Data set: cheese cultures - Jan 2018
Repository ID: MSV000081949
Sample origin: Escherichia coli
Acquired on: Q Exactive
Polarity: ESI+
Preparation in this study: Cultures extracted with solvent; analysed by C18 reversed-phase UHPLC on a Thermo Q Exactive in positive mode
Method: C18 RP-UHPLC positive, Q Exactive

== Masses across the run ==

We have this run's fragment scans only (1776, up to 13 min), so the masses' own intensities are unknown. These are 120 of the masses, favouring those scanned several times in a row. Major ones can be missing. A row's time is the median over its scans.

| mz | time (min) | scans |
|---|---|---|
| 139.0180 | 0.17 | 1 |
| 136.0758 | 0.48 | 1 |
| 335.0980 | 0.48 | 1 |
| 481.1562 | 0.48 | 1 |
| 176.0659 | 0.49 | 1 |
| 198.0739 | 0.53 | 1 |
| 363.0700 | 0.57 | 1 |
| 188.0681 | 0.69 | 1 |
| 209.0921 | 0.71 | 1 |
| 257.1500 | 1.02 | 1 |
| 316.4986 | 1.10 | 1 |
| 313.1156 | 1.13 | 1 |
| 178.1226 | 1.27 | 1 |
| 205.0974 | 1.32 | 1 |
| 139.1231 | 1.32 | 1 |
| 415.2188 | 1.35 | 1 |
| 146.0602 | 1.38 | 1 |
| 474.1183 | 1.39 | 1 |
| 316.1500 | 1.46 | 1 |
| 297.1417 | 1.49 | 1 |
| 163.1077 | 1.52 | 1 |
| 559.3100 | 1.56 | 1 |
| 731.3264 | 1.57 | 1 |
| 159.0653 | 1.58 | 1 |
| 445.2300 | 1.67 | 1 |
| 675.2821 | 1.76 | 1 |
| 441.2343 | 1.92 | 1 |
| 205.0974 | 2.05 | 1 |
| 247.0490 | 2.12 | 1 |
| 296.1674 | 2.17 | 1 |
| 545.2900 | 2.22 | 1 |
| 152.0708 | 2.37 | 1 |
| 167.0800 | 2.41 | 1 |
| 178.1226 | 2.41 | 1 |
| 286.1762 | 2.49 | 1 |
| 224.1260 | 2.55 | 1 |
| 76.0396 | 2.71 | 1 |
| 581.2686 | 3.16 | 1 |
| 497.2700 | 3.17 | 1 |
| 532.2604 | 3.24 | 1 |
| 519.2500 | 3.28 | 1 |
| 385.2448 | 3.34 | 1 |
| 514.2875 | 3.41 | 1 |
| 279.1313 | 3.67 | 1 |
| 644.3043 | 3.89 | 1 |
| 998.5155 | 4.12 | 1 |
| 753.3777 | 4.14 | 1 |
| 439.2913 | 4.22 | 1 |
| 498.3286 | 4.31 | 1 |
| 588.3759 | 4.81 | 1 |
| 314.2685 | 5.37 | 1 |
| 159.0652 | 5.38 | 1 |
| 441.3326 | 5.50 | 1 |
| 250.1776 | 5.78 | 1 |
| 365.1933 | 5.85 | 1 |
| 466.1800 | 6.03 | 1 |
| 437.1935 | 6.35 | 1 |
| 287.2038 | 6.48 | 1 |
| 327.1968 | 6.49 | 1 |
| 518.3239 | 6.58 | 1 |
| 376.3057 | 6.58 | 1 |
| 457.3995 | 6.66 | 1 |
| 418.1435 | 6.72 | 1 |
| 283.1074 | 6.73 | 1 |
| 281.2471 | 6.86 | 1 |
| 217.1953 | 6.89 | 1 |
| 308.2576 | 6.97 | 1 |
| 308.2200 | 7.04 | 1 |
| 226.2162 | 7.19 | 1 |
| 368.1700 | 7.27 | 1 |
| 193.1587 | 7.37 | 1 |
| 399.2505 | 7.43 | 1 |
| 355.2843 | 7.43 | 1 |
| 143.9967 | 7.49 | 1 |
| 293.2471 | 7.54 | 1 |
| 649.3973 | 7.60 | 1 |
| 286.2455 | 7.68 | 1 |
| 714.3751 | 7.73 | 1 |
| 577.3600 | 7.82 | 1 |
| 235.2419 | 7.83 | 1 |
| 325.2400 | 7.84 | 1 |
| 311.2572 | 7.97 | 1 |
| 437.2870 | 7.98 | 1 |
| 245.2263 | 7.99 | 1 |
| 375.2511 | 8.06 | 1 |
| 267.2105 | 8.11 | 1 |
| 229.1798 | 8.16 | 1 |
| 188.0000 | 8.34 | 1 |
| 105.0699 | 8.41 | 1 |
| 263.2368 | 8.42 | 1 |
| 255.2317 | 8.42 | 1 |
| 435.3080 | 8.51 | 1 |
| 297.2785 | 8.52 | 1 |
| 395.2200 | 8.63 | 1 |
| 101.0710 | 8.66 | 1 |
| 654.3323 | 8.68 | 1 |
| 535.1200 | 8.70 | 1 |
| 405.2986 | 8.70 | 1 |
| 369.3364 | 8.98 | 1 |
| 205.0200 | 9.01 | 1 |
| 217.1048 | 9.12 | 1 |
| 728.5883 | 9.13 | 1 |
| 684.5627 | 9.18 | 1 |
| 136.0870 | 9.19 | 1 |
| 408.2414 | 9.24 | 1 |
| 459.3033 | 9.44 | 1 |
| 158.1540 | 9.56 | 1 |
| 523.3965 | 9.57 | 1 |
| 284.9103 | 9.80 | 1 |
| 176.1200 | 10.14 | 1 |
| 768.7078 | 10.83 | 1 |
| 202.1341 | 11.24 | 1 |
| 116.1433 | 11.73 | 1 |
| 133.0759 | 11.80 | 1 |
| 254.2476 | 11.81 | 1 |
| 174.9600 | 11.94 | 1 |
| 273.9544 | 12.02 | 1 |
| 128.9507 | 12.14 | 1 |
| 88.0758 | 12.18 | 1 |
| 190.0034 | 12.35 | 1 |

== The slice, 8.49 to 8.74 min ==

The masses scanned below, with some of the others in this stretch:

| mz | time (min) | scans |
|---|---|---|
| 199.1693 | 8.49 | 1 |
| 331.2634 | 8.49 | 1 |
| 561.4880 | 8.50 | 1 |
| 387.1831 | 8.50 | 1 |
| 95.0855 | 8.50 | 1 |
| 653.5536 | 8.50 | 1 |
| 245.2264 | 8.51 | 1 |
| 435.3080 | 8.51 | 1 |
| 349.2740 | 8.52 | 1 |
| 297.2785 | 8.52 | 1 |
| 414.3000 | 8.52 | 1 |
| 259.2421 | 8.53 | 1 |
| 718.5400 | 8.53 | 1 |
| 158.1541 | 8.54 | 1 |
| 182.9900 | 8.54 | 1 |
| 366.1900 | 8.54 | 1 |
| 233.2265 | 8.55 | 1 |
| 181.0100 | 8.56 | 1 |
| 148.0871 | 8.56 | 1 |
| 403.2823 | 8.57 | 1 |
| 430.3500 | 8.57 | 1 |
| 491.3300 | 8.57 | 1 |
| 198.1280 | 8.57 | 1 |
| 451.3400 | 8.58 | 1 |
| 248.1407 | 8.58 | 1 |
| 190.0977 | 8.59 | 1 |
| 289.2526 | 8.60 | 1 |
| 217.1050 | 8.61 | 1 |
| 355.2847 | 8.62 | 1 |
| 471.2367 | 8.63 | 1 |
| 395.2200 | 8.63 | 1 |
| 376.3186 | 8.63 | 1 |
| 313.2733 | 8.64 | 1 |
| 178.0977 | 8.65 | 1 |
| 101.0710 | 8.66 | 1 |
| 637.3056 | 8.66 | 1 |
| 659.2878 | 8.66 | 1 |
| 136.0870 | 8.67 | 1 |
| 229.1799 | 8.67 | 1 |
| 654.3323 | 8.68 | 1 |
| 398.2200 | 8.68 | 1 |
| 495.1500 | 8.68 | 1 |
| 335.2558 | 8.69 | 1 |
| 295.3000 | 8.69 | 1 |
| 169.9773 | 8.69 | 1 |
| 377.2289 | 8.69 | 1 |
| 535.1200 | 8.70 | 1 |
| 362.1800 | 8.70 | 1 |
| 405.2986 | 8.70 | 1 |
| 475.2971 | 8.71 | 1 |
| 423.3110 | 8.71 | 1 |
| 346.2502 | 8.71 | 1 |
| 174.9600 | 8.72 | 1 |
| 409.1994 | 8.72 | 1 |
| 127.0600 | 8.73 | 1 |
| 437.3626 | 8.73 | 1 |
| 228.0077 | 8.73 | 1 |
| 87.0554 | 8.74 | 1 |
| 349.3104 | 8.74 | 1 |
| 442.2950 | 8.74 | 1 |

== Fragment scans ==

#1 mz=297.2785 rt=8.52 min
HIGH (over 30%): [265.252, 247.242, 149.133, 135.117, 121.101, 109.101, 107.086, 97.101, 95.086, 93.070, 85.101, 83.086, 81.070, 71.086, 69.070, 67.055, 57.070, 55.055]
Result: A weak lead: FA 18:1 methyl ester, C19H36O2, [M+H]+.
Peaks: 55.055: C4H7+; 57.070: C4H9+; 67.055: C5H7+; 69.070: C5H9+; 71.086: C5H11+; 81.070: C6H9+; 83.086: C6H11+; 85.101: C6H13+; 93.070: C7H9+; 95.086: C7H11+; 97.101: C7H13+; 107.086: C8H11+; 109.101: C8H13+; 121.101: C9H13+; 135.117: C10H15+; 149.133: C11H17+; 247.242: C18H31+; 265.252: C18H33O+

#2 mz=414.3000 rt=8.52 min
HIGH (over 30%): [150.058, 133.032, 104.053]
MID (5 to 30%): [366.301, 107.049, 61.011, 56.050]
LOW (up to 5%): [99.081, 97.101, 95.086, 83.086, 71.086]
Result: Low-mass fragments fit 107.049 C7H7O+, 56.050 C3H6N+. No formula scored well. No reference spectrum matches.

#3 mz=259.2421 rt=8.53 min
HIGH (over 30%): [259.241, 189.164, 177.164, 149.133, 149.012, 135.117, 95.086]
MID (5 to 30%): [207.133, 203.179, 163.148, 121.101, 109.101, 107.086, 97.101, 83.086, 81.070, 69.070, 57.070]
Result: The ion is C19H31+.
Peaks: 57.070: C4H9+; 69.070: C5H9+; 81.070: C6H9+; 83.086: C6H11+; 95.086: C7H11+; 97.101: C7H13+; 107.086: C8H11+; 109.101: C8H13+; 121.101: C9H13+; 135.117: C10H15+; 149.133: C11H17+; 163.148: C12H19+; 177.164: C13H21+; 189.164: C14H21+; 203.179: C15H23+; 259.241: C19H31+ (precursor)

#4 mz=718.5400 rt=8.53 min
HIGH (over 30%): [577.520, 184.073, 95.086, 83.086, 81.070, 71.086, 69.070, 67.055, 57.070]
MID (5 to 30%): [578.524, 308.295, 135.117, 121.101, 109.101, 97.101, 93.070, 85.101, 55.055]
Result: The ion is C39H77NO8P+.
Peaks: 55.055: C4H7+; 57.070: C4H9+; 67.055: C5H7+; 69.070: C5H9+; 71.086: C5H11+; 81.070: C6H9+; 83.086: C6H11+; 85.101: C6H13+; 93.070: C7H9+; 95.086: C7H11+; 97.101: C7H13+; 109.101: C8H13+; 121.101: C9H13+; 135.117: C10H15+; 184.073: C5H15NO4P+; 308.295: C20H38NO+; 577.520: C37H69O4+

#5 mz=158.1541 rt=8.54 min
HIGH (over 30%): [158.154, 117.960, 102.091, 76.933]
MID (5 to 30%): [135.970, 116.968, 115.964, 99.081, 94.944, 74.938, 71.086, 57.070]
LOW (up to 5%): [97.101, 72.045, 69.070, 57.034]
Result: Ion formula probably C9H20NO+.

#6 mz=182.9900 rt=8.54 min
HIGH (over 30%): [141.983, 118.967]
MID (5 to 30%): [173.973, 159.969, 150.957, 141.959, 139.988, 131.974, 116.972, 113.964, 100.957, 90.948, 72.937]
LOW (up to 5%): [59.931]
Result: Likely inorganic or metal-containing ion.

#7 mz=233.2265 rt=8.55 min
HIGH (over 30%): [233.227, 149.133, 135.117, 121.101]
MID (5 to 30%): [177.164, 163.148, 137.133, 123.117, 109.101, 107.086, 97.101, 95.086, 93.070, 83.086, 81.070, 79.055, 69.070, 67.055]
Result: The ion is C17H29+.
Peaks: 67.055: C5H7+; 69.070: C5H9+; 79.055: C6H7+; 81.070: C6H9+; 83.086: C6H11+; 93.070: C7H9+; 95.086: C7H11+; 97.101: C7H13+; 107.086: C8H11+; 109.101: C8H13+; 121.101: C9H13+; 123.117: C9H15+; 135.117: C10H15+; 137.133: C10H17+; 149.133: C11H17+; 163.148: C12H19+; 177.164: C13H21+; 233.227: C17H29+ (precursor)

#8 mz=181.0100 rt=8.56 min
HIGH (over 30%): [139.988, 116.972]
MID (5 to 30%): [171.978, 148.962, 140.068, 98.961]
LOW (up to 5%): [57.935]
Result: Likely inorganic or metal-containing ion.

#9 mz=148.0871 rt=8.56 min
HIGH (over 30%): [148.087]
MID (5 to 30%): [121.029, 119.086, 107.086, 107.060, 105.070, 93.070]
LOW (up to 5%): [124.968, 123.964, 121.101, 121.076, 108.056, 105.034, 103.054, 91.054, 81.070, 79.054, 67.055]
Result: The ion is C8H10N3+.

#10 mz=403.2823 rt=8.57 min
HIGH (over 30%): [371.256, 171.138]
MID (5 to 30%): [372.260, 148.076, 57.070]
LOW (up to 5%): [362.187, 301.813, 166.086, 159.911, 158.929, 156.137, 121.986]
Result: Neutral losses: CH4O to 371.256. Low-mass fragments fit 171.138 C10H19O2+, 57.070 C4H9+. No formula scored well. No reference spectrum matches.

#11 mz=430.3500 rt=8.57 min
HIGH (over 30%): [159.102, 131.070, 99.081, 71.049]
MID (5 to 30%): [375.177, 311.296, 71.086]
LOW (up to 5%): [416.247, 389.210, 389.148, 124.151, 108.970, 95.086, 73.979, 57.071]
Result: Ion formula probably C22H49NNaO5+. Another ion of the same compound would help confirm this.
Peaks: 57.071: C4H9+; 71.049: C4H7O+; 71.086: C5H11+; 99.081: C6H11O+; 131.070: C6H11O3+; 159.102: C8H15O3+; 311.296: C20H39O2+

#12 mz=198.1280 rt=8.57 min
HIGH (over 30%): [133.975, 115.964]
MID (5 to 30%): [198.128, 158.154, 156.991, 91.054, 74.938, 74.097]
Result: The ion is C14H16N+. Much of the strong signal is not assigned to this ion.

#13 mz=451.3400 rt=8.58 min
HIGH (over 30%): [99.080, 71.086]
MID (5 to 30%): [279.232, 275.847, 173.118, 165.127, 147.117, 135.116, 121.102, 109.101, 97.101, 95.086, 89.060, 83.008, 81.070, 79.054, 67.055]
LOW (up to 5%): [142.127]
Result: Ion formula probably C27H47O5+.
Peaks: 67.055: C5H7+; 71.086: C5H11+; 79.054: C6H7+; 81.070: C6H9+; 95.086: C7H11+; 97.101: C7H13+; 99.080: C6H11O+; 109.101: C8H13+; 121.102: C9H13+; 135.116: C10H15+; 147.117: C11H15+; 165.127: C11H17O+; 173.118: C9H17O3+; 279.232: C18H31O2+

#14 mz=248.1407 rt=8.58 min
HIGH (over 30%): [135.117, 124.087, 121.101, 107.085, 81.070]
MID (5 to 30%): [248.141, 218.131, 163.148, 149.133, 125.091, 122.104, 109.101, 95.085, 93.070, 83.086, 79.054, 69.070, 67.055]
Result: Neutral losses: CH2O to 218.131. Low-mass fragments fit 149.133 C11H17+, 135.117 C10H15+, 124.087 C6H10N3+, 121.101 C9H13+, 109.101 C8H13+, 107.085 C8H11+, 95.085 C7H11+, 93.070 C7H9+, 83.086 C6H11+, 81.070 C6H9+, 79.054 C6H7+, 69.070 C5H9+, 67.055 C5H7+. No formula scored well. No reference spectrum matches.

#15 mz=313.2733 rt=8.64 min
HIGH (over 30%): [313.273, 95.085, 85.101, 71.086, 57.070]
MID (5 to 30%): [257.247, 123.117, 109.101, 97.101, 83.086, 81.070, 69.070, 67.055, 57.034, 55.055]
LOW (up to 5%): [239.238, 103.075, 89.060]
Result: The ion is C19H37O3+.
Peaks: 55.055: C4H7+; 57.034: C3H5O+; 57.070: C4H9+; 67.055: C5H7+; 69.070: C5H9+; 71.086: C5H11+; 81.070: C6H9+; 83.086: C6H11+; 85.101: C6H13+; 95.085: C7H11+; 97.101: C7H13+; 103.075: C5H11O2+; 109.101: C8H13+; 123.117: C9H15+; 239.238: C16H31O+; 257.247: C16H33O2+; 313.273: C19H37O3+ (precursor)

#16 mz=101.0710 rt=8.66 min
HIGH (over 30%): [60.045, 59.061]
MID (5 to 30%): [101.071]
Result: The ion is C4H9N2O+.
Peaks: 59.061: C2H7N2+; 60.045: C2H6NO+; 101.071: C4H9N2O+ (precursor)

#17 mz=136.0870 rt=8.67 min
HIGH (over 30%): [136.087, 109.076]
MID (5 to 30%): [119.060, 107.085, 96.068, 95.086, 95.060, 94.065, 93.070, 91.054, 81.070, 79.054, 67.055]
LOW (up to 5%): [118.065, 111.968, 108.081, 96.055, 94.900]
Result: The ion is C7H10N3+.
Peaks: 67.055: C5H7+; 79.054: C6H7+; 81.070: C6H9+; 94.065: C6H8N+; 95.060: C5H7N2+; 96.055: C4H6N3+; 109.076: C6H9N2+; 119.060: C7H7N2+; 136.087: C7H10N3+ (precursor)

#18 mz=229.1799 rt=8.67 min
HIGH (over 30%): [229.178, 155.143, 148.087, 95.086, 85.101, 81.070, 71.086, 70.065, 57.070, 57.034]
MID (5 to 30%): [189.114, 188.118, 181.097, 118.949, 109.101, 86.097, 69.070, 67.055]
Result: Low-mass fragments fit 109.101 C8H13+, 95.086 C7H11+, 85.101 C6H13+, 81.070 C6H9+, 71.086 C5H11+, 69.070 C5H9+, 67.055 C5H7+, 57.070 C4H9+, 57.034 C3H5O+. No formula scored well. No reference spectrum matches.

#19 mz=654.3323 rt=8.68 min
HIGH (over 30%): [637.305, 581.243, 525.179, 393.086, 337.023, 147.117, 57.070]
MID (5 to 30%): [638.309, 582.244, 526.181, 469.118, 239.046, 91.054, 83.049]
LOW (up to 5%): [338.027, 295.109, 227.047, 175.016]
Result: Tentatively CC(C)(C)c1ccc(OP2(=O)OCC3(CO2)COP(=O)(Oc2ccc(C(C)(C)C)cc2C(C)(C)C)OC3)c(C(C)(C)C)c1 (C33H50O8P2, [M+NH4]+).
Chance of each structure for C33H50O8P2 [M+NH4]+: CC(C)(C)c1ccc(OP2(=O)OCC3(CO2)COP(=O)(Oc2ccc(C(C)(C)C)cc2C(C)(C)C)OC3)c(C(C)(C)C)c1 (0.50); other (0.50)
Peaks: 57.070: C4H9+; 83.049: C5H7O+; 91.054: C7H7+; 147.117: C11H15+; 239.046: C11H12O4P+; 337.023: C11H15O8P2+; 393.086: C15H23O8P2+; 469.118: C21H27O8P2+; 525.179: C25H35O8P2+; 581.243: C29H43O8P2+; 637.305: C33H51O8P2+

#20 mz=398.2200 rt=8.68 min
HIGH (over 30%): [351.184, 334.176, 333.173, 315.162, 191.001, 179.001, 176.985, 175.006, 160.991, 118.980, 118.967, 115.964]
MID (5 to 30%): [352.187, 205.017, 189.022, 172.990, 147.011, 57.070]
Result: Low-mass fragments fit 57.070 C4H9+. Formula candidates: C17H36NO7S+ 0.09. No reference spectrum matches.

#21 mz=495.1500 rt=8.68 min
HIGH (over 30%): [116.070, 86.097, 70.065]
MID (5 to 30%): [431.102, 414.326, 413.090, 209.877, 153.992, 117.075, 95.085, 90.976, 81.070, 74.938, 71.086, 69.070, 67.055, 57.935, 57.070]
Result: Low-mass fragments fit 116.070 C5H10NO2+, 95.085 C7H11+, 86.097 C5H12N+, 81.070 C6H9+, 71.086 C5H11+, 70.065 C4H8N+, 69.070 C5H9+, 67.055 C5H7+, 57.070 C4H9+. Commonly read as 86.097 (leucine or isoleucine immonium), 70.065 (proline immonium), though other structures fit. Formula candidates: C26H28N2O4PS+ 0.11. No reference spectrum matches.

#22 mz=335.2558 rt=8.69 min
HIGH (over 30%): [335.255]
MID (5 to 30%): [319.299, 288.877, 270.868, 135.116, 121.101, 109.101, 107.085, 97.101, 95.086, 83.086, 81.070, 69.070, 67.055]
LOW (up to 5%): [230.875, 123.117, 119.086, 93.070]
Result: Ion formula probably C19H36NaO3+.
Peaks: 67.055: C5H7+; 69.070: C5H9+; 81.070: C6H9+; 83.086: C6H11+; 93.070: C7H9+; 95.086: C7H11+; 97.101: C7H13+; 107.085: C8H11+; 109.101: C8H13+; 119.086: C9H11+; 121.101: C9H13+; 123.117: C9H15+; 135.116: C10H15+; 335.255: C19H36NaO3+ (precursor)

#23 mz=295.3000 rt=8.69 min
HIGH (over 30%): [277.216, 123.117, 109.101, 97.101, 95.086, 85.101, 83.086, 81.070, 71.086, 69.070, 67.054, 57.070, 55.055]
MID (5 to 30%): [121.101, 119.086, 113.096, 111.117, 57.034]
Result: The ion is C20H39O+.
Peaks: 55.055: C4H7+; 57.034: C3H5O+; 57.070: C4H9+; 67.054: C5H7+; 69.070: C5H9+; 71.086: C5H11+; 81.070: C6H9+; 83.086: C6H11+; 85.101: C6H13+; 95.086: C7H11+; 97.101: C7H13+; 109.101: C8H13+; 111.117: C8H15+; 113.096: C7H13O+; 121.101: C9H13+; 123.117: C9H15+

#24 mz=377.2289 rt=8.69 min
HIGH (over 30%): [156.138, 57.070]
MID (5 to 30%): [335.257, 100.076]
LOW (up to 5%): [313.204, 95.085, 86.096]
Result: Low-mass fragments fit 156.138 C9H18NO+, 100.076 C5H10NO+, 57.070 C4H9+. Formula candidates: C17H33N2O7+ 0.11. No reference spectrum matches.

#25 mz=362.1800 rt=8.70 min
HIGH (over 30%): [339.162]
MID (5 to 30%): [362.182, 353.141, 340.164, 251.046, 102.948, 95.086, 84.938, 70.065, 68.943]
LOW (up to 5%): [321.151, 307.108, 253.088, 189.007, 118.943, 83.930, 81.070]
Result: Low-mass fragments fit 95.086 C7H11+, 70.065 C4H8N+. No formula scored well. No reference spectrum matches.

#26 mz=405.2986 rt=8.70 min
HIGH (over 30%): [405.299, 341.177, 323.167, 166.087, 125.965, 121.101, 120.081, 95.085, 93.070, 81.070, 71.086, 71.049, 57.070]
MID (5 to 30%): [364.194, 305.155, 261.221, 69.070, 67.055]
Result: Low-mass fragments fit 166.087 C9H12NO2+, 121.101 C9H13+, 120.081 C8H10N+, 95.085 C7H11+, 93.070 C7H9+, 81.070 C6H9+, 71.086 C5H11+, 71.049 C4H7O+, 69.070 C5H9+, 67.055 C5H7+, 57.070 C4H9+. Commonly read as 120.081 (phenylalanine immonium), though other structures fit. No formula scored well. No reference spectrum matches.

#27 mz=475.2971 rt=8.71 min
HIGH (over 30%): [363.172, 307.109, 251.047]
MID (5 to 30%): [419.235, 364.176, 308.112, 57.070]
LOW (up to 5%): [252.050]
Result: Ion C28H44O4P+, likely [M+H]+ of C28H43O4P; structure open.
Peaks: 57.070: C4H9+; 251.047: C12H12O4P+; 307.109: C16H20O4P+; 363.172: C20H28O4P+; 419.235: C24H36O4P+

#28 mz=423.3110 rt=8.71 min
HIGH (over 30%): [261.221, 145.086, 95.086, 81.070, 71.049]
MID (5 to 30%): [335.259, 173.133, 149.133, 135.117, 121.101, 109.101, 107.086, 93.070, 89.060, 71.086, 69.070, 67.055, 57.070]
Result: The ion is C25H43O5+.
Peaks: 57.070: C4H9+; 67.055: C5H7+; 69.070: C5H9+; 71.049: C4H7O+; 71.086: C5H11+; 81.070: C6H9+; 93.070: C7H9+; 95.086: C7H11+; 107.086: C8H11+; 109.101: C8H13+; 121.101: C9H13+; 135.117: C10H15+; 145.086: C7H13O3+; 149.133: C11H17+; 173.133: C13H17+; 261.221: C18H29O+; 335.259: C21H35O3+

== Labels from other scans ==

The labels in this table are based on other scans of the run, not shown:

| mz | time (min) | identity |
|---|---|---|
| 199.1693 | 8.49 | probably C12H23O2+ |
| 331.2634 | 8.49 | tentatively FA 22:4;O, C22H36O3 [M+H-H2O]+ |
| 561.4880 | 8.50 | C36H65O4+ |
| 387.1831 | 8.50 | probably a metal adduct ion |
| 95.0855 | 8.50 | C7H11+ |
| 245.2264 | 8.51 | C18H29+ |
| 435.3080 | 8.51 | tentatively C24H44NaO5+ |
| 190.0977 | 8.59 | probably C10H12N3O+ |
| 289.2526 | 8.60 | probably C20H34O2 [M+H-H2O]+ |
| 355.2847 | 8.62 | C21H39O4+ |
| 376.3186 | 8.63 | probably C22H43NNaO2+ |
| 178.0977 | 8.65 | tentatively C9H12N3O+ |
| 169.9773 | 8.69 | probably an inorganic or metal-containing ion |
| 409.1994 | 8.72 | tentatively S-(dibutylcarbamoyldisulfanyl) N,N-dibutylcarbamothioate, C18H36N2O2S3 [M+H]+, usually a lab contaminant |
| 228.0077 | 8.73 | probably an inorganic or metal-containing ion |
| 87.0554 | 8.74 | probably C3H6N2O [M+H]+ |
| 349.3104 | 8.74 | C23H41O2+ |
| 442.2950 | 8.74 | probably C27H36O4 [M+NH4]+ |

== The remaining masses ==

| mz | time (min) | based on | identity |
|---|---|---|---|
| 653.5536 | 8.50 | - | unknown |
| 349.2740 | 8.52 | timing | probably [M+H]+ of the molecule that gives 331.2634 (tentatively FA 22:4;O) |
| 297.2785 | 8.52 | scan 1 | tentatively FA 18:1 methyl ester, C19H36O2 [M+H]+ |
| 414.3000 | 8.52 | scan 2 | unknown |
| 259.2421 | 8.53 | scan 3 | C19H31+ |
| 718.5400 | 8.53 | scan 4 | C39H77NO8P+ |
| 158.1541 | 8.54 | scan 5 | tentatively C9H20NO+ |
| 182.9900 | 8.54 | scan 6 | probably an inorganic or metal-containing ion |
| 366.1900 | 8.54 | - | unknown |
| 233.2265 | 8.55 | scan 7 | C17H29+ |
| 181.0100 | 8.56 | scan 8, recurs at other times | probably an inorganic or metal-containing ion (perhaps background, or a peak's tail) |
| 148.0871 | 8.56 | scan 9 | probably C8H10N3+ |
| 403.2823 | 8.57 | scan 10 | unknown |
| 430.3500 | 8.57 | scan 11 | tentatively C22H49NNaO5+ |
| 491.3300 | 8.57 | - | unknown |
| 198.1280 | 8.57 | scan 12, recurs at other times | probably C14H16N+ (the spectrum may be mixed) (perhaps background, or a peak's tail) |
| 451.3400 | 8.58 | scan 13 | tentatively C27H47O5+ |
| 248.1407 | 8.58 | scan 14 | unknown |
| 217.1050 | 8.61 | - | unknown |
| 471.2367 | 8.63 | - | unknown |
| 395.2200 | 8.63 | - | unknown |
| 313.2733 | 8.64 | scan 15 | C19H37O3+ |
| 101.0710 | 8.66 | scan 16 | C4H9N2O+ |
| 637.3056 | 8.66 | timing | probably [M+H]+ of the molecule that gives 654.3323 (C33H50O8P2), usually a lab contaminant |
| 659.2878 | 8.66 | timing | probably [M+Na]+ of the molecule that gives 654.3323 (C33H50O8P2), usually a lab contaminant |
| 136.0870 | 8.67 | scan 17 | C7H10N3+ |
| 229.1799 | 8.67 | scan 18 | unknown |
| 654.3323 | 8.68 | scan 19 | tentatively CC(C)(C)c1ccc(OP2(=O)OCC3(CO2)COP(=O)(Oc2ccc(C(C)(C)C)cc2C(C)(C)C)OC3)c(C(C)(C)C)c1, C33H50O8P2 [M+NH4]+, usually a lab contaminant |
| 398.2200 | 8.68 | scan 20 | unknown |
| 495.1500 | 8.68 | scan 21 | unknown |
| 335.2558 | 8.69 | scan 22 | tentatively C19H36NaO3+ |
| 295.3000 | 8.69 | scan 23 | C20H39O+ |
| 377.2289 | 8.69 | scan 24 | unknown |
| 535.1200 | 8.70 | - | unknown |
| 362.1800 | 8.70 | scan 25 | unknown |
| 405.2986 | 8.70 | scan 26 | unknown |
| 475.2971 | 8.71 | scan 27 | probably C28H43O4P [M+H]+ |
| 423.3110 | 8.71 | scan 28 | C25H43O5+ |
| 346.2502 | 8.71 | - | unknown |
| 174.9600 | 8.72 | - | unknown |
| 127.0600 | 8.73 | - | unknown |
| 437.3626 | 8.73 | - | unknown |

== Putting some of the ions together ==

- At 8.49 min, 2 masses probably come from one molecule, tentatively FA 22:4;O (C22H36O3): 331.2634 [M+H-H2O]+ and 349.2740 [M+H]+.
- At 8.68 min, 3 masses probably come from one molecule, tentatively CC(C)(C)c1ccc(OP2(=O)OCC3(CO2)COP(=O)(Oc2ccc(C(C)(C)C)cc2C(C)(C)C)OC3)c(C(C)(C)C)c1 (C33H50O8P2), usually a lab contaminant: 654.3323 [M+NH4]+, 637.3056 [M+H]+ and 659.2878 [M+Na]+.